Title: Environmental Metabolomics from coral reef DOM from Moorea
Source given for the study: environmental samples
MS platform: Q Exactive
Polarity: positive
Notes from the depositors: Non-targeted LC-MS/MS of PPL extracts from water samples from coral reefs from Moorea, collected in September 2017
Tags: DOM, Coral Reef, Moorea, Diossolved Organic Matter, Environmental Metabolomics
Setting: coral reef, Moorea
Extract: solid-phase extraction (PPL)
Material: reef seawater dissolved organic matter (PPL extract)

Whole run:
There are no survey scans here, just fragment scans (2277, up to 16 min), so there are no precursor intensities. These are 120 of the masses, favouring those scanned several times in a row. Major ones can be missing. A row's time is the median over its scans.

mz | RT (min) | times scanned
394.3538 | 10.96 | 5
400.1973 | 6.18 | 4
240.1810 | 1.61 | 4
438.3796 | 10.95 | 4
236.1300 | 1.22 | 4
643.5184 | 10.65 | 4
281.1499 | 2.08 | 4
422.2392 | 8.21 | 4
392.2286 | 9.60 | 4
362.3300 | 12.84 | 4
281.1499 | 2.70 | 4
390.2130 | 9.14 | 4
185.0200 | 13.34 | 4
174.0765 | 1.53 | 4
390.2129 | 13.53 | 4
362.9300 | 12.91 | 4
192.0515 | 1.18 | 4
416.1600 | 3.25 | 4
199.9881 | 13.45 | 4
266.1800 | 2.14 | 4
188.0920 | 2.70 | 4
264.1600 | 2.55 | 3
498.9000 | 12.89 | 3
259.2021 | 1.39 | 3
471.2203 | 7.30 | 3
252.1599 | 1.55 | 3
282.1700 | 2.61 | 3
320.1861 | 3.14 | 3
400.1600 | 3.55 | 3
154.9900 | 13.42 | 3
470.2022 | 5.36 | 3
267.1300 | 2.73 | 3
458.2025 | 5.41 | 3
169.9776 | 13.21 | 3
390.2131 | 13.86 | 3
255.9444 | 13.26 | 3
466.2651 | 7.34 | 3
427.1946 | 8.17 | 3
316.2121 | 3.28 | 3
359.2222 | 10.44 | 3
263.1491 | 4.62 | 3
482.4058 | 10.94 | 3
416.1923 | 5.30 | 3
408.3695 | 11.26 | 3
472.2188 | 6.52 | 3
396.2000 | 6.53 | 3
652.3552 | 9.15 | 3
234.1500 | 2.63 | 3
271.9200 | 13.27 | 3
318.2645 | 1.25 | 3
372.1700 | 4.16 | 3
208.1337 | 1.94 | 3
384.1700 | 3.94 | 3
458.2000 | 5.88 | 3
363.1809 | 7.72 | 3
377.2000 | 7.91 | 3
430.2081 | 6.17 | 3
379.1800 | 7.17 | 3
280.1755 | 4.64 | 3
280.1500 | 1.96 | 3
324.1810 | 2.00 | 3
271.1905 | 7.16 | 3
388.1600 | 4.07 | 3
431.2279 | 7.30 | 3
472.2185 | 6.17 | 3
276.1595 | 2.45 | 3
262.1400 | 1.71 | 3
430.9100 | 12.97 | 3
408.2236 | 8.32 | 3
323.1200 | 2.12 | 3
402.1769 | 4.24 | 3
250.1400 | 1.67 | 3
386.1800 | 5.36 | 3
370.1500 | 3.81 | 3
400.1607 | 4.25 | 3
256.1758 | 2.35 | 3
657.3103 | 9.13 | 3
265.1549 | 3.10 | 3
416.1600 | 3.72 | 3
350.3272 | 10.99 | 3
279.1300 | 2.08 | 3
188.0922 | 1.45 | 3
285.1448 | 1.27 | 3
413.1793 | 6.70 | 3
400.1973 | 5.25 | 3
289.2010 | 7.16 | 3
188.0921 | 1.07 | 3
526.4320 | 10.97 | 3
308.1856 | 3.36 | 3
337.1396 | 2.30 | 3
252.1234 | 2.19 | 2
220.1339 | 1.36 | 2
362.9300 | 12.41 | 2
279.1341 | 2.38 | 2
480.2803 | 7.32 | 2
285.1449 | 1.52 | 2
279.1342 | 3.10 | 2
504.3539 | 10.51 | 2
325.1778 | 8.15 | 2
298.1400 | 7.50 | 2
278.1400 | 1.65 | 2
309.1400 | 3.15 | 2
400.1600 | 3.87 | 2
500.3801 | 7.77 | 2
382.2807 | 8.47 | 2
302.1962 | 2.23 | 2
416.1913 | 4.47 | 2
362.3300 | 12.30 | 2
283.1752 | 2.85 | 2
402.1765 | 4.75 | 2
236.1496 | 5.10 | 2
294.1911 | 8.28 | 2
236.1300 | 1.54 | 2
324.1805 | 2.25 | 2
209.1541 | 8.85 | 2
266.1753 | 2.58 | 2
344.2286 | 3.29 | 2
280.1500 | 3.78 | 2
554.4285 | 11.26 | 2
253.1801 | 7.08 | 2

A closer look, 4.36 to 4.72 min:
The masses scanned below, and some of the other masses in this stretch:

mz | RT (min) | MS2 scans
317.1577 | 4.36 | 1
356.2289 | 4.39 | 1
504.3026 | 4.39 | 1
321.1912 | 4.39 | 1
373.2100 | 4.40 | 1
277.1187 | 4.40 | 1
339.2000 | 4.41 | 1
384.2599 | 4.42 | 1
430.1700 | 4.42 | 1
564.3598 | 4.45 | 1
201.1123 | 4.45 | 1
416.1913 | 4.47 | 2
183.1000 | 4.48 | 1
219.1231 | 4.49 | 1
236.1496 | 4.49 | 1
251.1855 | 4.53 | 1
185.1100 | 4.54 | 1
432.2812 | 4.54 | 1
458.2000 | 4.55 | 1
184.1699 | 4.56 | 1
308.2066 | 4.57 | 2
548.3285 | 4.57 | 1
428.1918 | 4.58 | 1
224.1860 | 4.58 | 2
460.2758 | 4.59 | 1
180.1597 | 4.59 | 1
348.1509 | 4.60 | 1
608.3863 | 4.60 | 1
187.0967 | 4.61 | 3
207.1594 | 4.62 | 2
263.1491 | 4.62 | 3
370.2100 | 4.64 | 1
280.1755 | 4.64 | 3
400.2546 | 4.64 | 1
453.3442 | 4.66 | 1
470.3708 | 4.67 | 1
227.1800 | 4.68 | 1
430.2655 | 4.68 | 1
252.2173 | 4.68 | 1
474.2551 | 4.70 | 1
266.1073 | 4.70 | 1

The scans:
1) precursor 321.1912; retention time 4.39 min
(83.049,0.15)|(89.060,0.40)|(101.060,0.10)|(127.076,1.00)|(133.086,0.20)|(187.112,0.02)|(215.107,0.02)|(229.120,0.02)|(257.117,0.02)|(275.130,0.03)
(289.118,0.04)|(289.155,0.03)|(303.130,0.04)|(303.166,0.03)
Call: Tentative composition C15H29O7+. Estimated probability 0.68.
Peak formulas, by exact mass:
- 133.086 C6H13O3+
- 127.076 C7H11O2+
- 101.060 C5H9O2+
- 89.060 C4H9O2+
- 83.049 C5H7O+
Possible structures for C15H28O7 [M+H]+ (probability):
- 7% CC=C(C)C(=O)OCCOCCOCCOCCOCCO
- 4% CC(C)=CC(=O)OCCOCCOCCOCCOCCO
- 3% 1,4,7,10,13,16-hexaoxacyclohenicosan-17-one, O=C1CCCCOCCOCCOCCOCCOCCO1
- 86% something else

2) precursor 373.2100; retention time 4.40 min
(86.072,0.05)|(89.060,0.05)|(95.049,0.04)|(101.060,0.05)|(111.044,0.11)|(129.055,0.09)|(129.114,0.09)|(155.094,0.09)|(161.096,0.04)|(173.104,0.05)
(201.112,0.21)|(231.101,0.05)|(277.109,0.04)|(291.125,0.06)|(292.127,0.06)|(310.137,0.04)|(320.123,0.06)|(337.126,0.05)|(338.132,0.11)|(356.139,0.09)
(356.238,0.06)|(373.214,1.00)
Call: Fragments with one fitting formula: 129.114 C5H13N4+, 129.055 C6H9O3+, 111.044 C6H7O2+, 101.060 C5H9O2+, 95.049 C6H7O+, 89.060 C4H9O2+, 86.072 C3H8N3+.

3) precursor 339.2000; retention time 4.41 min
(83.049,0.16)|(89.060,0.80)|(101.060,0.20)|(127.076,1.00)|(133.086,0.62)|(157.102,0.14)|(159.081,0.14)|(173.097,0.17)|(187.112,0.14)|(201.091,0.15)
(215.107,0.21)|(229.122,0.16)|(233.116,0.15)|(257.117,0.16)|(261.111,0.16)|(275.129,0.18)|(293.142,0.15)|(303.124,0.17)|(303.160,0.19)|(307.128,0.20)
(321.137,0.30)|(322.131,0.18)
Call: Fragments with one fitting formula: 133.086 C6H13O3+, 127.076 C7H11O2+, 101.060 C5H9O2+, 89.060 C4H9O2+, 83.049 C5H7O+.

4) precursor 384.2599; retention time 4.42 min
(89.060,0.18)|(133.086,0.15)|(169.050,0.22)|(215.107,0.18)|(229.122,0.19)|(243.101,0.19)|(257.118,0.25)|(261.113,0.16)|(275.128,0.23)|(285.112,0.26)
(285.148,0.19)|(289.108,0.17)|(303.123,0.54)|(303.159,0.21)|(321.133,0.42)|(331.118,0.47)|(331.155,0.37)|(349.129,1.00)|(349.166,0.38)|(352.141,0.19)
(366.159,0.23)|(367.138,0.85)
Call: Ion formula C17H38NO8+; adduct and structure open. A better scan would help confirm this. Much of the strong signal is not assigned to this ion.

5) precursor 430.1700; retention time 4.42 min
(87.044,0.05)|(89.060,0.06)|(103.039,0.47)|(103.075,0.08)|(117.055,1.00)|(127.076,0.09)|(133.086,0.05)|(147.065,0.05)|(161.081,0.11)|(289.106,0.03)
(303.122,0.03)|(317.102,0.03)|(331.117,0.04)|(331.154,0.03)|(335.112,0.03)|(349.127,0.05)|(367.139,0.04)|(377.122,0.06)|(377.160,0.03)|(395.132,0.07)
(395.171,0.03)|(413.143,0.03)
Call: Ion formula C19H28NO10+; adduct and structure open. Estimated probability 0.91.
Peak formulas, by exact mass:
- 349.127 C18H21O7+
- 161.081 C7H13O4+
- 147.065 C6H11O4+
- 133.086 C6H13O3+
- 127.076 C7H11O2+
- 117.055 C5H9O3+
- 103.075 C5H11O2+
- 103.039 C4H7O3+
- 89.060 C4H9O2+
- 87.044 C4H7O2+

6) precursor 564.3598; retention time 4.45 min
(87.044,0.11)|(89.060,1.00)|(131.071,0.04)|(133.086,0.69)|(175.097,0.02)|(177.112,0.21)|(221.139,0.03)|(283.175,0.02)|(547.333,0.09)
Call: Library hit: dodecaethylene glycol; C24H50O13; [M+NH4]+; OCCOCCOCCOCCOCCOCCOCCOCCOCCOCCOCCOCCO.
Peak formulas, by exact mass:
- 547.333 C24H51O13+ (loss of NH3)
- 221.139 C10H21O5+
- 177.112 C8H17O4+
- 175.097 C8H15O4+
- 133.086 C6H13O3+
- 131.071 C6H11O3+
- 89.060 C4H9O2+
- 87.044 C4H7O2+

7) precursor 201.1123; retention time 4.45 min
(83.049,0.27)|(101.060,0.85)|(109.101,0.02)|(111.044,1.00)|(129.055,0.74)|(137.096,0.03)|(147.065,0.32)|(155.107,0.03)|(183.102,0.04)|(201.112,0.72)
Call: Ion formula C10H17O4+; adduct and structure open. Estimated probability 1.00.
Peak formulas, by exact mass:
- 201.112 precursor
- 147.065 C6H11O4+ (loss of C4H6)
- 129.055 C6H9O3+ (loss of C4H8O)
- 111.044 C6H7O2+ (loss of C4H10O2)
- 101.060 C5H9O2+
- 83.049 C5H7O+

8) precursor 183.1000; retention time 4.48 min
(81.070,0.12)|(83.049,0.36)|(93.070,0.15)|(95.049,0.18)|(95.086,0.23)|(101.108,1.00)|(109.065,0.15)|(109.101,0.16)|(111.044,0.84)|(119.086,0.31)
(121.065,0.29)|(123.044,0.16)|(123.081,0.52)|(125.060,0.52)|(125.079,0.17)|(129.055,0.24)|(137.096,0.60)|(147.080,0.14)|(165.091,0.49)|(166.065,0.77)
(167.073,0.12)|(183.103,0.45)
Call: Tentative composition C6H11N6O+. The call may need more than this one scan.

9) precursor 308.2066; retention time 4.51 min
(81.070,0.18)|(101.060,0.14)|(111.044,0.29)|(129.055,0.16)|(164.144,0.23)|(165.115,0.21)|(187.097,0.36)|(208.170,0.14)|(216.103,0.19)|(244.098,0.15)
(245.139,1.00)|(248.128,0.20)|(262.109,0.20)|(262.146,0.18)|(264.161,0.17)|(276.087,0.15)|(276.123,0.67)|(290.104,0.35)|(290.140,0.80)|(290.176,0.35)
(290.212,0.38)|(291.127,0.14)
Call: Fragments with one fitting formula: 164.144 C11H18N+, 101.060 C5H9O2+, 81.070 C6H9+.

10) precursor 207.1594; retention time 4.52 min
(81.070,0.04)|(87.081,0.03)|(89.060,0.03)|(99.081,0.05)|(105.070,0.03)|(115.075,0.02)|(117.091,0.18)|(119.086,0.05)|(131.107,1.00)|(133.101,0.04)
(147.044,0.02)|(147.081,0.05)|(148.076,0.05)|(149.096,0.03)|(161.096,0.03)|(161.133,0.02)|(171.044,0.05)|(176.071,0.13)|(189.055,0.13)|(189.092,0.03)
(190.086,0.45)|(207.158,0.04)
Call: C10H23O4+; most likely C10H22O4 as [M+H]+. No structure assigned. Estimated probability 0.98.
Peak formulas, by exact mass:
- 207.158 precursor
- 131.107 C7H15O2+ (loss of C3H8O2)
- 119.086 C9H11+
- 117.091 C6H13O2+ (loss of C4H10O2)
- 99.081 C6H11O+
- 81.070 C6H9+

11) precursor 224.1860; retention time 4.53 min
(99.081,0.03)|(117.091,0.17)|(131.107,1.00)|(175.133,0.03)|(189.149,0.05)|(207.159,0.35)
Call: Elutes with scan 10, and together they fit one molecule, C10H22O4, as [M+H]+ there and [M+NH4]+ here. So this ion is probably C10H26NO4+.
Peak formulas, by exact mass:
- 207.159 C10H23O4+ (loss of NH3)
- 189.149 C10H21O3+ (loss of H2O + NH3)
- 131.107 C7H15O2+
- 117.091 C6H13O2+
Possible structures for C10H22O4 [M+NH4]+ (probability):
- 8% COCC(C)OCC(C)OCC(C)O
- 7% 3-[3-(3-methoxypropoxy)propoxy]propan-1-ol, COCCCOCCCOCCCO
- 7% 1-[1-(2-methoxypropoxy)propan-2-yloxy]propan-2-ol, COC(C)COCC(C)OCC(C)O
- 3% 1-[2-(2-methoxypropoxy)propoxy]propan-2-ol, COC(C)COC(C)COCC(C)O
- 75% something else

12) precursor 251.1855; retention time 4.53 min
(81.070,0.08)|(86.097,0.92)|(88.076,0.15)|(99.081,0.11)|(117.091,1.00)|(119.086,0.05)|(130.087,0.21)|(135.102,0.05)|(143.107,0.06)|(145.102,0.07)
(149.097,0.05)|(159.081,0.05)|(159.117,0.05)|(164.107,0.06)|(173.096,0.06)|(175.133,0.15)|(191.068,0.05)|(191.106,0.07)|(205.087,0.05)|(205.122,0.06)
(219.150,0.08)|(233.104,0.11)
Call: Fragments with one fitting formula: 164.107 C10H14NO+, 117.091 C6H13O2+, 88.076 C4H10NO+, 86.097 C5H12N+.

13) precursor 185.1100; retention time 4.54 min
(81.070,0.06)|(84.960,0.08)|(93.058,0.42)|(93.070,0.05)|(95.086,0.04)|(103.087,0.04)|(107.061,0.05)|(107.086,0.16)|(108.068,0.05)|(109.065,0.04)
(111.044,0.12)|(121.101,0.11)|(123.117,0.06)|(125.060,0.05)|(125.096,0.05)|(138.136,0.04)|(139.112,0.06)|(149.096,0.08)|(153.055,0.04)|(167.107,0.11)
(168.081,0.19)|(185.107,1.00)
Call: Possibly a dimer of the ion at 93.058. Fragments with one fitting formula: 123.117 C9H15+, 121.101 C9H13+, 107.086 C8H11+, 95.086 C7H11+, 93.070 C7H9+, 81.070 C6H9+.

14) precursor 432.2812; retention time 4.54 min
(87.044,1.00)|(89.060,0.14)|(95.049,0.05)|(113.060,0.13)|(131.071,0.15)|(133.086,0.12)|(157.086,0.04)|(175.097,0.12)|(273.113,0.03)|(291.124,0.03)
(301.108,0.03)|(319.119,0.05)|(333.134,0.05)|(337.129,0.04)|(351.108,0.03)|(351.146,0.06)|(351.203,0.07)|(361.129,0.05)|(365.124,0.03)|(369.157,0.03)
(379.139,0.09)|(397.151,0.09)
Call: [M+NH4]+ of C18H38O10, probably Nonaethylene glycol, OCCOCCOCCOCCOCCOCCOCCOCCOCCO. Estimated probability 0.75.
Peak formulas, by exact mass:
- 351.203 C16H31O8+
- 175.097 C8H15O4+
- 157.086 C8H13O3+
- 133.086 C6H13O3+
- 131.071 C6H11O3+
- 113.060 C6H9O2+
- 95.049 C6H7O+
- 89.060 C4H9O2+
- 87.044 C4H7O2+
Possible structures for C18H38O10 [M+NH4]+ (probability):
- 75% Nonaethylene glycol, OCCOCCOCCOCCOCCOCCOCCOCCOCCO
- 25% something else

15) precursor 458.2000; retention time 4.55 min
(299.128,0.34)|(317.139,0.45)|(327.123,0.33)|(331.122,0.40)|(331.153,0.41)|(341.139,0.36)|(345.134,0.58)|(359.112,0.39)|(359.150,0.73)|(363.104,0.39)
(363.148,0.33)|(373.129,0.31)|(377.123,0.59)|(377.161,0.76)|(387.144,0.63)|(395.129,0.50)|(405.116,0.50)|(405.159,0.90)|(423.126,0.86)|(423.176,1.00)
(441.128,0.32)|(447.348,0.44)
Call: C21H32NO10+; most likely C21H28O10 as [M+NH4]+. No structure assigned.

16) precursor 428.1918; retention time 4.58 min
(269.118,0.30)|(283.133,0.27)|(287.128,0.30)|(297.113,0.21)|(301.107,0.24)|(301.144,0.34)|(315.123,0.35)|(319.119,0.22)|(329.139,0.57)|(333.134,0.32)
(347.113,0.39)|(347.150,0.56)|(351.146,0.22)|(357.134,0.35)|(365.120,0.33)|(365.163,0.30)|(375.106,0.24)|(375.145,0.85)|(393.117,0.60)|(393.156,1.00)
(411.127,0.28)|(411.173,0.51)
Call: C20H30NO9+; most likely C20H26O9 as [M+NH4]+. No structure assigned. Estimated probability 0.99.
Peak formulas, by exact mass:
- 393.156 C20H25O8+ (loss of H2O + NH3)
- 375.145 C20H23O7+ (loss of 2 H2O + NH3)
- 357.134 C20H21O6+
- 347.150 C19H23O6+
- 347.113 C18H19O7+
- 333.134 C18H21O6+
- 329.139 C19H21O5+
- 319.119 C17H19O6+
- 315.123 C18H19O5+
- 301.144 C18H21O4+
- 301.107 C17H17O5+
- 297.113 C18H17O4+
- 287.128 C17H19O4+
- 283.133 C18H19O3+
- 269.118 C17H17O3+

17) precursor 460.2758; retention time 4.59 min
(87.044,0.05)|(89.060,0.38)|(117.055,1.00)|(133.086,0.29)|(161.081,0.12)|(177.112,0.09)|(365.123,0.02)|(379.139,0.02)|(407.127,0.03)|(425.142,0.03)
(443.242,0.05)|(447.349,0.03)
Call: [M+NH4]+ of C19H38O11, probably COC(=O)COCCOCCOCCOCCOCCOCCOCCOCCO. Estimated probability 0.73. Class: Carboxylic acids and derivatives.
Peak formulas, by exact mass:
- 177.112 C8H17O4+
- 161.081 C7H13O4+
- 133.086 C6H13O3+
- 117.055 C5H9O3+
- 89.060 C4H9O2+
- 87.044 C4H7O2+
Possible structures for C19H38O11 [M+NH4]+ (probability):
- 73% COC(=O)COCCOCCOCCOCCOCCOCCOCCOCCO
- 5% O=C(O)CCOCCOCCOCCOCCOCCOCCOCCOCCO
- 22% something else

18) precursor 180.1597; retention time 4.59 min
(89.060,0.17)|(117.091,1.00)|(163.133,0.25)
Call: Tentatively Diethylene glycol diethyl ether, CCOCCOCCOCC (C8H18O3, [M+NH4]+). Estimated probability 0.54.
Peak formulas, by exact mass:
- 163.133 C8H19O3+ (loss of NH3)
- 117.091 C6H13O2+
- 89.060 C4H9O2+
Possible structures for C8H18O3 [M+NH4]+ (probability):
- 54% Diethylene glycol diethyl ether, CCOCCOCCOCC
- 11% 2,2-diethoxy-1-methoxypropane, CCOC(C)(COC)OCC
- 3% 1,1,2-triethoxyethane, CCOCC(OCC)OCC
- 3% 1,1-diethoxy-2-methoxypropane, CCOC(OCC)C(C)OC
- 29% something else

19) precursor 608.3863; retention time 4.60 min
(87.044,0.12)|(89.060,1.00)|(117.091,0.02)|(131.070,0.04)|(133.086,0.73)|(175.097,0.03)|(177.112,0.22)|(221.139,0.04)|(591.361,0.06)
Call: Formula C26H54O14, ion [M+NH4]+. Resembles HO-PEG13-OH (O(CCOCCO)CCOCCOCCOCCOCCOCCOCCOCCOCCOCCOCCO) but not peak for peak; possibly an isomer.
Peak formulas, by exact mass:
- 221.139 C10H21O5+
- 177.112 C8H17O4+
- 133.086 C6H13O3+
- 117.091 C6H13O2+
- 89.060 C4H9O2+
- 87.044 C4H7O2+

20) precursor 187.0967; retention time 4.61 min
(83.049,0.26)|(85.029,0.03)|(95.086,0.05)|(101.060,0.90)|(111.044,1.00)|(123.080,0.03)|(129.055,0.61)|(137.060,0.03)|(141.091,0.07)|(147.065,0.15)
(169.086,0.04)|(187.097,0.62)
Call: Ion formula C9H15O4+; adduct and structure open. Estimated probability 0.99.
Peak formulas, by exact mass:
- 187.097 precursor
- 169.086 C9H13O3+ (loss of H2O)
- 147.065 C6H11O4+ (loss of C3H4)
- 141.091 C8H13O2+ (loss of CH2O2)
- 129.055 C6H9O3+ (loss of C3H6O)
- 111.044 C6H7O2+ (loss of C3H8O2)
- 101.060 C5H9O2+ (loss of C4H6O2)
- 95.086 C7H11+ (loss of C2H4O4)
- 83.049 C5H7O+

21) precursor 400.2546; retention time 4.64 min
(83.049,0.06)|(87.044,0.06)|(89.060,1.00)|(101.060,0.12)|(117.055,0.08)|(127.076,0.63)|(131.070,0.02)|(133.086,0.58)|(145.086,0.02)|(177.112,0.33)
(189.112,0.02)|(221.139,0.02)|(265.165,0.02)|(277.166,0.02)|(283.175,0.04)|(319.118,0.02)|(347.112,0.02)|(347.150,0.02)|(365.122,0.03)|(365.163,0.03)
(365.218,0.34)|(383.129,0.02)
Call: C17H38NO9+; most likely C17H34O9 as [M+NH4]+. No structure assigned. Estimated probability 0.98.
Peak formulas, by exact mass:
- 365.218 C17H33O8+ (loss of H2O + NH3)
- 177.112 C8H17O4+
- 133.086 C6H13O3+
- 127.076 C7H11O2+
- 117.055 C5H9O3+
- 101.060 C5H9O2+
- 89.060 C4H9O2+
- 87.044 C4H7O2+
- 83.049 C5H7O+

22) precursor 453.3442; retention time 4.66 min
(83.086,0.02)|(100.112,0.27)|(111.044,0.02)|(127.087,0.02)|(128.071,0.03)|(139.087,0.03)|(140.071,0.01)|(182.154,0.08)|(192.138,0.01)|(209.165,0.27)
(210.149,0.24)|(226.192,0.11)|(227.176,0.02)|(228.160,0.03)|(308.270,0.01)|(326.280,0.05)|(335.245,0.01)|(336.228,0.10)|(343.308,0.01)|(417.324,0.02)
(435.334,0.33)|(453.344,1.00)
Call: Ion formula C24H45N4O4+; adduct and structure open. Estimated probability 1.00. Class: Lactams.
Peak formulas, by exact mass:
- 453.344 precursor
- 435.334 C24H43N4O3+ (loss of H2O)
- 417.324 C24H41N4O2+ (loss of 2 H2O)
- 336.228 C18H30N3O3+
- 335.245 C18H31N4O2+
- 326.280 C18H36N3O2+
- 228.160 C12H22NO3+
- 227.176 C12H23N2O2+
- 226.192 C12H24N3O+
- 210.149 C12H20NO2+
- 209.165 C12H21N2O+
- 182.154 C11H20NO+
- 140.071 C7H10NO2+
- 139.087 C7H11N2O+
- 128.071 C6H10NO2+
- 127.087 C6H11N2O+
- 111.044 C6H7O2+
- 100.112 C6H14N+
- 83.086 C6H11+

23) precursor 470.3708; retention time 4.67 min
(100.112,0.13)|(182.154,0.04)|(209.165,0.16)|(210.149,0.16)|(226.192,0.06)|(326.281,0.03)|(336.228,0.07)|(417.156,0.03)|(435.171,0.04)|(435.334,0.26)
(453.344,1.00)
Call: Tentatively O=C1CCCCC(=O)NCCCCCCNC(=O)CCCCC(=O)NCCCCCCN1 (C24H44N4O4, [M+NH4]+). Estimated probability 0.67.
Peak formulas, by exact mass:
- 453.344 C24H45N4O4+ (loss of NH3)
- 435.334 C24H43N4O3+ (loss of H2O + NH3)
- 226.192 C12H24N3O+
- 210.149 C12H20NO2+
- 209.165 C12H21N2O+
- 182.154 C11H20NO+
- 100.112 C6H14N+
Possible structures for C24H44N4O4 [M+NH4]+ (probability):
- 67% O=C1CCCCC(=O)NCCCCCCNC(=O)CCCCC(=O)NCCCCCCN1
- 33% something else

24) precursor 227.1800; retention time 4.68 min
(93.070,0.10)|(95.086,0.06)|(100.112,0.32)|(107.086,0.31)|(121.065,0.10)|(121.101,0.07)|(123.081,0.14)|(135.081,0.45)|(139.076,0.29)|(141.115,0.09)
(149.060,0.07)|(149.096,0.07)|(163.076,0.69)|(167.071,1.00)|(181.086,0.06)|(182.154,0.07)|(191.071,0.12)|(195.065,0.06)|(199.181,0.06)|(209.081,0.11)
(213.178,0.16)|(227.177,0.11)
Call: Fragments with one fitting formula: 121.101 C9H13+, 107.086 C8H11+, 95.086 C7H11+, 93.070 C7H9+.

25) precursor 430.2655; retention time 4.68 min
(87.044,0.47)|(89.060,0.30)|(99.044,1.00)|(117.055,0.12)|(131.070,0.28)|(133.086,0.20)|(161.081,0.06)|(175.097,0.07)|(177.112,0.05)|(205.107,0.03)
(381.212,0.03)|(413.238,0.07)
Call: [M+NH4]+ of C18H36O10; a weak lead is COC(=O)CCOCCOCCOCCOCCOCCOCCOCCO or something close to it. Estimated probability 0.51.
Peak formulas, by exact mass:
- 413.238 C18H37O10+ (loss of NH3)
- 177.112 C8H17O4+
- 175.097 C8H15O4+
- 161.081 C7H13O4+
- 133.086 C6H13O3+
- 131.070 C6H11O3+
- 117.055 C5H9O3+
- 99.044 C5H7O2+
- 89.060 C4H9O2+
- 87.044 C4H7O2+
Possible structures for C18H36O10 [M+NH4]+ (probability):
- 27% COC(=O)CCOCCOCCOCCOCCOCCOCCOCCO
- 73% something else

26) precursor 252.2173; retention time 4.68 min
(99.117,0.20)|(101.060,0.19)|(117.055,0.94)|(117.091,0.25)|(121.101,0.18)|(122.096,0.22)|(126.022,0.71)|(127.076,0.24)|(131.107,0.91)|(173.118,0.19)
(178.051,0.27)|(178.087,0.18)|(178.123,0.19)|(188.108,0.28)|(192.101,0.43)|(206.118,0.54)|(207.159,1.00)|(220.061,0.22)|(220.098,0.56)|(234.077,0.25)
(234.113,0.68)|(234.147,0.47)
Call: Tentative composition C12H30NO4+. A better scan would help confirm this.

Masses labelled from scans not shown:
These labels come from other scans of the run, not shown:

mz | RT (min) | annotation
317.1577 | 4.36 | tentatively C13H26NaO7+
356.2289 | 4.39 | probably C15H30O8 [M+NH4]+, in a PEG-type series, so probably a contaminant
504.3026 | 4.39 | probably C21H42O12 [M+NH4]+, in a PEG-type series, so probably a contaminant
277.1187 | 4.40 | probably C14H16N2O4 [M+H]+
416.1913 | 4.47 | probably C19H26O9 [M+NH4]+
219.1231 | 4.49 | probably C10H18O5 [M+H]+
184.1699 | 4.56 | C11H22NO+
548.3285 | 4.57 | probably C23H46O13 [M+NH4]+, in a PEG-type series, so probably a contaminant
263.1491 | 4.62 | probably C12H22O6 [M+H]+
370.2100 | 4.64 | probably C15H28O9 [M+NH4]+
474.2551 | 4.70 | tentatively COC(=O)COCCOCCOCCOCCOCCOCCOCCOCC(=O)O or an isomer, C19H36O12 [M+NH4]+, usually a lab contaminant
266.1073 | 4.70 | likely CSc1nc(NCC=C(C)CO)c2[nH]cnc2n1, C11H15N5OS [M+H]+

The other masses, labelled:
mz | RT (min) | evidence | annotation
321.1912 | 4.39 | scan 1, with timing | probably [M+H-H2O]+ of the molecule that gives 356.2289 (C15H30O8), in a PEG-type series, so probably a contaminant
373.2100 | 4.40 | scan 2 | not assigned
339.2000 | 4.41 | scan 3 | not assigned
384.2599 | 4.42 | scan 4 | probably C17H38NO8+ (the spectrum may be mixed)
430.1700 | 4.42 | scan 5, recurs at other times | C19H28NO10+ (perhaps background, or a peak's tail)
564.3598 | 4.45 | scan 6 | putatively dodecaethylene glycol, C24H50O13 [M+NH4]+, usually a lab contaminant
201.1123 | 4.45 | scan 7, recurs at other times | C10H17O4+ (perhaps background, or a peak's tail)
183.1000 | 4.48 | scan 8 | tentatively C6H11N6O+
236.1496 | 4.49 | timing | probably [M+NH4]+ of the molecule that gives 219.1231 (C10H18O5)
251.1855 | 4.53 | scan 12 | not assigned
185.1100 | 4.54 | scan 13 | not assigned
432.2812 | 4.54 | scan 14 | likely Nonaethylene glycol, C18H38O10 [M+NH4]+, usually a lab contaminant
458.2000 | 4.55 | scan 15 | probably C21H28O10 [M+NH4]+
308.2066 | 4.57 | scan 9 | not assigned
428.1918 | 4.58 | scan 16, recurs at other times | probably C20H26O9 [M+NH4]+ (perhaps background, or a peak's tail)
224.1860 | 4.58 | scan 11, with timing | probably [M+NH4]+ of the molecule that gives 207.1594 (C10H22O4)
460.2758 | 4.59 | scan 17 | likely COC(=O)COCCOCCOCCOCCOCCOCCOCCOCCO, C19H38O11 [M+NH4]+, usually a lab contaminant
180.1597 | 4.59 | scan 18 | tentatively Diethylene glycol diethyl ether, C8H18O3 [M+NH4]+, usually a lab contaminant
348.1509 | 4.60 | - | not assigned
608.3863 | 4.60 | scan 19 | tentatively HO-PEG13-OH or an isomer, C26H54O14 [M+NH4]+, usually a lab contaminant
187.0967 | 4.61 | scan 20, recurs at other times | C9H15O4+ (perhaps background, or a peak's tail)
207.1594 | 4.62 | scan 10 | probably C10H22O4 [M+H]+
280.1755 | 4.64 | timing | probably [M+NH4]+ of the molecule that gives 263.1491 (C12H22O6)
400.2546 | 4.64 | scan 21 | probably C17H34O9 [M+NH4]+, in a PEG-type series, so probably a contaminant
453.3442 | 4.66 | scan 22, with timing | probably [M+H]+ of the molecule that gives 470.3708 (tentatively O=C1CCCCC(=O)NCCCCCCNC(=O)CCCCC(=O)NCCCCCCN1), usually a lab contaminant
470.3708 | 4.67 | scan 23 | tentatively O=C1CCCCC(=O)NCCCCCCNC(=O)CCCCC(=O)NCCCCCCN1, C24H44N4O4 [M+NH4]+, usually a lab contaminant
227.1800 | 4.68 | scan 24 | not assigned
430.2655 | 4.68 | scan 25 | tentatively COC(=O)CCOCCOCCOCCOCCOCCOCCOCCO or an isomer, C18H36O10 [M+NH4]+, usually a lab contaminant
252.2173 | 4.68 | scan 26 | tentatively C12H30NO4+

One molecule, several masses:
- At 4.39 min, 2 masses probably come from one molecule, C15H30O8, in a PEG-type series, so probably a contaminant: 356.2289 [M+NH4]+ and 321.1912 [M+H-H2O]+.
- At 4.49 min, 2 masses probably come from one molecule, C10H18O5: 219.1231 [M+H]+ and 236.1496 [M+NH4]+.
- At 4.62 min, 2 masses probably come from one molecule, C10H22O4: 207.1594 [M+H]+ and 224.1860 [M+NH4]+.
- At 4.62 min, 2 masses probably come from one molecule, C12H22O6: 263.1491 [M+H]+ and 280.1755 [M+NH4]+.
- At 4.67 min, 2 masses probably come from one molecule, tentatively O=C1CCCCC(=O)NCCCCCCNC(=O)CCCCC(=O)NCCCCCCN1 (C24H44N4O4), usually a lab contaminant: 470.3708 [M+NH4]+ and 453.3442 [M+H]+.